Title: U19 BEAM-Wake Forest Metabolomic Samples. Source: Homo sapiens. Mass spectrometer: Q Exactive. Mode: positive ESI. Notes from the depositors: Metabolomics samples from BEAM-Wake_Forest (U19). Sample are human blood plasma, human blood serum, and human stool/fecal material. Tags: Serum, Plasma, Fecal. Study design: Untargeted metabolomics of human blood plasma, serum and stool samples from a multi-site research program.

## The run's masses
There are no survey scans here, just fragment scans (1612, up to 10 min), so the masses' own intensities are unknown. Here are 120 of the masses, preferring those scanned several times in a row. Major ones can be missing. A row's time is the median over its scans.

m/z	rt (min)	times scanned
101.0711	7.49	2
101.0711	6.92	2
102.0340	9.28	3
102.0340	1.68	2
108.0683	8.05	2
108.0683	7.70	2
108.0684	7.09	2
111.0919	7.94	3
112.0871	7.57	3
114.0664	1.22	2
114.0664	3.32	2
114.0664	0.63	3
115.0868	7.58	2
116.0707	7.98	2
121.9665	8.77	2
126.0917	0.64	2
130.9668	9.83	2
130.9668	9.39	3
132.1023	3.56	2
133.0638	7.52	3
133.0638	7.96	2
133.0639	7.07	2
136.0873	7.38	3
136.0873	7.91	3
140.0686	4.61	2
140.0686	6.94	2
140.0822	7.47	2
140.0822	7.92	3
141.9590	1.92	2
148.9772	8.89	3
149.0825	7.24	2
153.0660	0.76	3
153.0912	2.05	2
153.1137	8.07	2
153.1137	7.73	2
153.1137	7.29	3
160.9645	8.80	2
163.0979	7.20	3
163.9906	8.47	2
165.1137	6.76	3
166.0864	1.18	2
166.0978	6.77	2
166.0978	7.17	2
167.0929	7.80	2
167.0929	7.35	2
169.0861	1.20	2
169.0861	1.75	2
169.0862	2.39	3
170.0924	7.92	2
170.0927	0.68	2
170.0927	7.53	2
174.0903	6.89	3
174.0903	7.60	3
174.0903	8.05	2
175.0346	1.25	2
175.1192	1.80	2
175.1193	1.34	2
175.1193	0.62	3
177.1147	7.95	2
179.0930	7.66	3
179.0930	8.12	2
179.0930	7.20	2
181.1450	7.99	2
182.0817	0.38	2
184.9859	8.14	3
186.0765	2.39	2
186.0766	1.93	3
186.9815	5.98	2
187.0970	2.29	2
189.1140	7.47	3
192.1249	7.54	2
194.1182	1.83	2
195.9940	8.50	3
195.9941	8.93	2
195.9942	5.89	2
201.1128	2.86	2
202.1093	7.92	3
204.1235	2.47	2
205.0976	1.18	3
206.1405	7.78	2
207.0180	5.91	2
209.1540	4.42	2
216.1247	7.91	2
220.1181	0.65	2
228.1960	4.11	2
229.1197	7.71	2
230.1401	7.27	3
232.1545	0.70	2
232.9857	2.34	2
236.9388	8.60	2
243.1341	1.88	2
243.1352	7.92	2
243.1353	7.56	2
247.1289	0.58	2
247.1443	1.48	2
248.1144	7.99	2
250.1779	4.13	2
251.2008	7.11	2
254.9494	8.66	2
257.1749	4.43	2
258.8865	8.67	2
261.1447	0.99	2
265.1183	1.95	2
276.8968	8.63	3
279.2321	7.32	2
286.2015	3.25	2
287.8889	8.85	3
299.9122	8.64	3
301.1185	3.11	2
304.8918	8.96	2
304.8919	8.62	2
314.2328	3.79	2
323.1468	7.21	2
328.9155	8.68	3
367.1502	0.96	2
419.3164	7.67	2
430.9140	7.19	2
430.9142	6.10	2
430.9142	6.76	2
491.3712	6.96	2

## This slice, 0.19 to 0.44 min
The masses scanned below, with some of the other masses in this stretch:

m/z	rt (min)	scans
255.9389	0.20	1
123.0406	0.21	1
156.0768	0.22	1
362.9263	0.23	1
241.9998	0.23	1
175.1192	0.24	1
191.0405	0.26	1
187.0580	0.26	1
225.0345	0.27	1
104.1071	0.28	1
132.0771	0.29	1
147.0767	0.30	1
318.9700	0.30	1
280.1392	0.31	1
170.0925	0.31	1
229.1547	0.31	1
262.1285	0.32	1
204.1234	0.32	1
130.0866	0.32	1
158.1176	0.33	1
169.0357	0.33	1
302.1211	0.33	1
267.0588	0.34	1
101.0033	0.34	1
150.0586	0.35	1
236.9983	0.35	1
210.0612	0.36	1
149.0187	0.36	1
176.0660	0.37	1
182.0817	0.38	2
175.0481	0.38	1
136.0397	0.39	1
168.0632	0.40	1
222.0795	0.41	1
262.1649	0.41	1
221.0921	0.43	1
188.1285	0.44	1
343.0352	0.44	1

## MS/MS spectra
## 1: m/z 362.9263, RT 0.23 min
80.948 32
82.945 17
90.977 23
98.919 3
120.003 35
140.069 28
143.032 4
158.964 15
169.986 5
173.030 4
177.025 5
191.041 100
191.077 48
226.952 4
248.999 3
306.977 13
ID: Reads as salt cluster ion. (p = 0.80)

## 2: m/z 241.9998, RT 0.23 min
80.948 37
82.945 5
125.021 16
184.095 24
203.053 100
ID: Reads as inorganic or metal-containing ion. A better scan would help confirm this. (p = 0.78)

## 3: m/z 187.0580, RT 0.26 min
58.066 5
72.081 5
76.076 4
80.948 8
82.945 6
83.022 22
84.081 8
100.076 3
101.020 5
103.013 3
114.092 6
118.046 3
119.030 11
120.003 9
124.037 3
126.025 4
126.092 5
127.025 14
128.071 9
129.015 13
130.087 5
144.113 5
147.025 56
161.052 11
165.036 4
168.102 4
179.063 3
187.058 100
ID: No confident match or formula.

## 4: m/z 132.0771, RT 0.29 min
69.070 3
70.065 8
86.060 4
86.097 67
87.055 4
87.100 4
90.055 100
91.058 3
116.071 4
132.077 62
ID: Likely Creatine, CN(CC(=O)O)C(=N)N (C4H9N3O2, [M+H]+). (p = 0.89). Likely class: Carboxylic acids and derivatives.
Assigned peaks:
- m/z 132.077 precursor
- m/z 90.055 C3H8NO2+
Structure candidates for C4H9N3O2 [M+H]+, most likely first:
- Creatine, CN(CC(=O)O)C(=N)N (89%)
- other (11%)

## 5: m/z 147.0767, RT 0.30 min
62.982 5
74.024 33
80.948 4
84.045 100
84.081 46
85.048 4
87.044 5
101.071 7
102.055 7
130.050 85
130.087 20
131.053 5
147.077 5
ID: Likely Glutamine, NC(=O)CCC(N)C(=O)O (C5H10N2O3, [M+H]+). (p = 0.89). Likely class: Carboxylic acids and derivatives.
Assigned peaks:
- m/z 147.077 precursor
- m/z 130.050 C5H8NO3+
- m/z 102.055 C4H8NO2+
- m/z 101.071 C4H9N2O+
- m/z 87.044 C4H7O2+
- m/z 84.045 C4H6NO+
- m/z 74.024 C2H4NO2+
Structure candidates for C5H10N2O3 [M+H]+, most likely first:
- Glutamine, NC(=O)CCC(N)C(=O)O (89%)
- other (11%)

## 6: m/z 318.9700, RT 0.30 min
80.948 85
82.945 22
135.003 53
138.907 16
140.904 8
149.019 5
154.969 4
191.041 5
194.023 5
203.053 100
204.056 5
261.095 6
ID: Reads as inorganic or metal-containing ion. A better scan would help confirm this. (p = 0.78)

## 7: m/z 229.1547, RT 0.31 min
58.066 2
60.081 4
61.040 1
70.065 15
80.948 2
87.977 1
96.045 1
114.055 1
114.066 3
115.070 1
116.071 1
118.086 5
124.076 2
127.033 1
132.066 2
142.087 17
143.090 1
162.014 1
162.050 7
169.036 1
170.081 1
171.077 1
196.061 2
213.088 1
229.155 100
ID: Tentative composition C11H21N2O3+. (p = 0.77).
Assigned peaks:
- m/z 229.155 precursor
- m/z 171.077 C7H11N2O3+
- m/z 170.081 C8H12NO3+
- m/z 142.087 C7H12NO2+
- m/z 132.066 C5H10NO3+
- m/z 124.076 C7H10NO+
- m/z 118.086 C5H12NO2+
- m/z 116.071 C5H10NO2+
- m/z 114.055 C5H8NO2+
- m/z 96.045 C5H6NO+
- m/z 70.065 C4H8N+
- m/z 60.081 C3H10N+
- m/z 58.066 C3H8N+

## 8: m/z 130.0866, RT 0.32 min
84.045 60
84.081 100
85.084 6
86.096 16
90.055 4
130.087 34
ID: Tentatively Pipecolic acid, O=C(O)C1CCCCN1 (C6H11NO2, [M+H]+). (p = 0.69). Likely class: Carboxylic acids and derivatives.
Assigned peaks:
- m/z 130.087 precursor
- m/z 86.096 C5H12N+
- m/z 84.081 C5H10N+
- m/z 84.045 C4H6NO+
Structure candidates for C6H11NO2 [M+H]+, most likely first:
- Pipecolic acid, O=C(O)C1CCCCN1 (69%)
- other (31%)

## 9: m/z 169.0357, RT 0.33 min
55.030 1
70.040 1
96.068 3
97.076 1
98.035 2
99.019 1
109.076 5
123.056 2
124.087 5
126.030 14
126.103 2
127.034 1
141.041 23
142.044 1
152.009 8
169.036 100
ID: Likely Uric acid, O=c1[nH]c(=O)c2[nH]c(O)nc2[nH]1 (C5H4N4O3, [M+H]+). (p = 0.87). Likely class: Imidazopyrimidines.
Assigned peaks:
- m/z 169.036 precursor
- m/z 141.041 C4H5N4O2+
- m/z 126.030 C4H4N3O2+
- m/z 99.019 C3H3N2O2+
- m/z 98.035 C3H4N3O+
Structure candidates for C5H4N4O3 [M+H]+, most likely first:
- Uric acid, O=c1[nH]c(=O)c2[nH]c(O)nc2[nH]1 (87%)
- 2,4-dihydro-1H-pyrazolo[4,3-d]pyrimidine-3,5,7-trione, O=c1[nH]c(=O)c2[nH][nH]c(=O)c2[nH]1 (4%)
- other (9%)

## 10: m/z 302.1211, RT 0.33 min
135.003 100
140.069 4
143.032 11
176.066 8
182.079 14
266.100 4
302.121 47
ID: The ion is C11H21NNaO7+. Some main peaks are unassigned, so the spectrum may be mixed.

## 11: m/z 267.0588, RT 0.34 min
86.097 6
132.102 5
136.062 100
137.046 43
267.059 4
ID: Low-mass fragments fit 137.046 C5H5N4O+, 136.062 C5H6N5+. Possible markers: 136.062 (protonated adenine).

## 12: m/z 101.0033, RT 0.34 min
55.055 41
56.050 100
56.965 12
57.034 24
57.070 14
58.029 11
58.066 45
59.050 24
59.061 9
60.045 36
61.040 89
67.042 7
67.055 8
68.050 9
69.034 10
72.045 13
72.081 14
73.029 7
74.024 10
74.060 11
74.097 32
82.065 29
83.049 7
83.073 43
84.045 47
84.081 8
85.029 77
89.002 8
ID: No confident match or formula.

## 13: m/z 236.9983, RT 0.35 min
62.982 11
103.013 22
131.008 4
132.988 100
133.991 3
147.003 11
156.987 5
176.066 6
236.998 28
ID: Reads as inorganic or metal-containing ion. A better scan would help confirm this. (p = 0.78)

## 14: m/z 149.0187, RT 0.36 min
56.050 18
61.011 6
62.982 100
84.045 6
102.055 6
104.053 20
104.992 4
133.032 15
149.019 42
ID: Unknown.

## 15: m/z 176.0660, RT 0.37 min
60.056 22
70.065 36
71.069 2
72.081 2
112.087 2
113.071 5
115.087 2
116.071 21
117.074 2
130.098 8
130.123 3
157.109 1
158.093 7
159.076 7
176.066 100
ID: Low-mass fragments fit 113.071 C5H9N2O+.

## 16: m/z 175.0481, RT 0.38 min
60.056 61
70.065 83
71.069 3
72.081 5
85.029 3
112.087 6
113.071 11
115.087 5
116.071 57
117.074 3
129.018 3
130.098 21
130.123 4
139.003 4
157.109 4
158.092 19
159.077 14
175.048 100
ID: Tentative composition C7H8N2NaO2+. Another ion of the same compound would help confirm this.

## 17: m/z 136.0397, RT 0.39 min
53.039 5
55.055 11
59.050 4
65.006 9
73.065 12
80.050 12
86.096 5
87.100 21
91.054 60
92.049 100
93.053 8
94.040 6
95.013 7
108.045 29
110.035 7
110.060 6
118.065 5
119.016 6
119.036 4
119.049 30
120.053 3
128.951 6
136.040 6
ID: Tentative composition C7H6NO2+. (p = 0.76).
Assigned peaks:
- m/z 136.040 precursor
- m/z 108.045 C6H6NO+
- m/z 95.013 C5H3O2+
- m/z 92.049 C6H6N+
- m/z 80.050 C5H6N+
- m/z 53.039 C4H5+
Structure candidates for C7H7NO3 [M+H-H2O]+, most likely first:
- 5-Aminosalicylic acid, Nc1ccc(O)c(C(=O)O)c1 (18%)
- other (82%)

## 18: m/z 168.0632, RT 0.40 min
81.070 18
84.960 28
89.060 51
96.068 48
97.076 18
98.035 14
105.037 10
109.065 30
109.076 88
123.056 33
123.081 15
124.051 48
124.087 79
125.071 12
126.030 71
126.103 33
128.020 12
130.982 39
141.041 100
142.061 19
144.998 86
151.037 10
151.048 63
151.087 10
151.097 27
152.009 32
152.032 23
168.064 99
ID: The ion is C6H11NNaO3+. Another ion of the same compound would help confirm this.

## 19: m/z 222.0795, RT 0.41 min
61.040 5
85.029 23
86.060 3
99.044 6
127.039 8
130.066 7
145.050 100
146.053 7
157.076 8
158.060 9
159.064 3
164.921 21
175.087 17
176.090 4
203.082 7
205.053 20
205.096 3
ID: Tentative composition C8H16NO4S+. This spectrum alone may not be enough to confirm it. (p = 0.82).
Assigned peaks:
- m/z 205.053 C8H13O4S+
- m/z 145.050 C6H9O4+
- m/z 127.039 C6H7O3+
- m/z 99.044 C5H7O2+
- m/z 85.029 C4H5O2+

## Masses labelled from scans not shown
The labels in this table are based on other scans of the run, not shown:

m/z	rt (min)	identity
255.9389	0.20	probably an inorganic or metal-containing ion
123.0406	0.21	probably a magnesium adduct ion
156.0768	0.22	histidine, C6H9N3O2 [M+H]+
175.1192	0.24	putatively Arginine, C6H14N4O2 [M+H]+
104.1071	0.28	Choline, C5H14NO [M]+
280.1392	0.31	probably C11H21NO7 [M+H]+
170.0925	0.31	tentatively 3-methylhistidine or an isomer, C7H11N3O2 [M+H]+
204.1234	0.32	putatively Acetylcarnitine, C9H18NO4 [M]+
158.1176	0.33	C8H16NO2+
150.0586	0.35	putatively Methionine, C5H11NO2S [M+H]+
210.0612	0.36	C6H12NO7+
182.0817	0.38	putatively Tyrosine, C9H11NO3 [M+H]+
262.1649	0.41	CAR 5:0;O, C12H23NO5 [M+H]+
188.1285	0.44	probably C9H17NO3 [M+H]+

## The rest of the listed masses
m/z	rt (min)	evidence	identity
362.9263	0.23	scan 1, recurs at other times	probably a salt cluster ion (perhaps background, or a peak's tail)
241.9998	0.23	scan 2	probably an inorganic or metal-containing ion
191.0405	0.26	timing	probably [M+2Na-H]+ of the molecule that gives 147.0767 (likely Glutamine)
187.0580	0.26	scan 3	unassigned
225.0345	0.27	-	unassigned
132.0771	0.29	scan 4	likely Creatine, C4H9N3O2 [M+H]+
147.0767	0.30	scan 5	likely Glutamine, C5H10N2O3 [M+H]+
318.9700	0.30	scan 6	probably an inorganic or metal-containing ion
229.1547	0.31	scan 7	tentatively C11H21N2O3+
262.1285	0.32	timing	probably [M+H-H2O]+ of the molecule that gives 280.1392 (C11H21NO7)
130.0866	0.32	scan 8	tentatively Pipecolic acid, C6H11NO2 [M+H]+
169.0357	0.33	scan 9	likely Uric acid, C5H4N4O3 [M+H]+
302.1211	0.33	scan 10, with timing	probably [M+Na]+ of the molecule that gives 280.1392 (C11H21NO7)
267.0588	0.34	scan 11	unassigned
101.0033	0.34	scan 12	unassigned
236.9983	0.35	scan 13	probably an inorganic or metal-containing ion
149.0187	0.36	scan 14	unassigned
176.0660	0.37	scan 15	unassigned
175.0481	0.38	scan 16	tentatively C7H8N2NaO2+
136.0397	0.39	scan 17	tentatively C7H6NO2+
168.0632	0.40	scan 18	probably C6H11NNaO3+
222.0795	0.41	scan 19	tentatively C8H16NO4S+
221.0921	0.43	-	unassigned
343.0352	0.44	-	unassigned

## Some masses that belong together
- At 0.30 min, 2 masses probably come from one molecule, likely Glutamine (C5H10N2O3): 147.0767 [M+H]+ and 191.0405 [M+2Na-H]+.
- At 0.31 min, 3 masses probably come from one molecule, C11H21NO7: 280.1392 [M+H]+, 302.1211 [M+Na]+ and 262.1285 [M+H-H2O]+.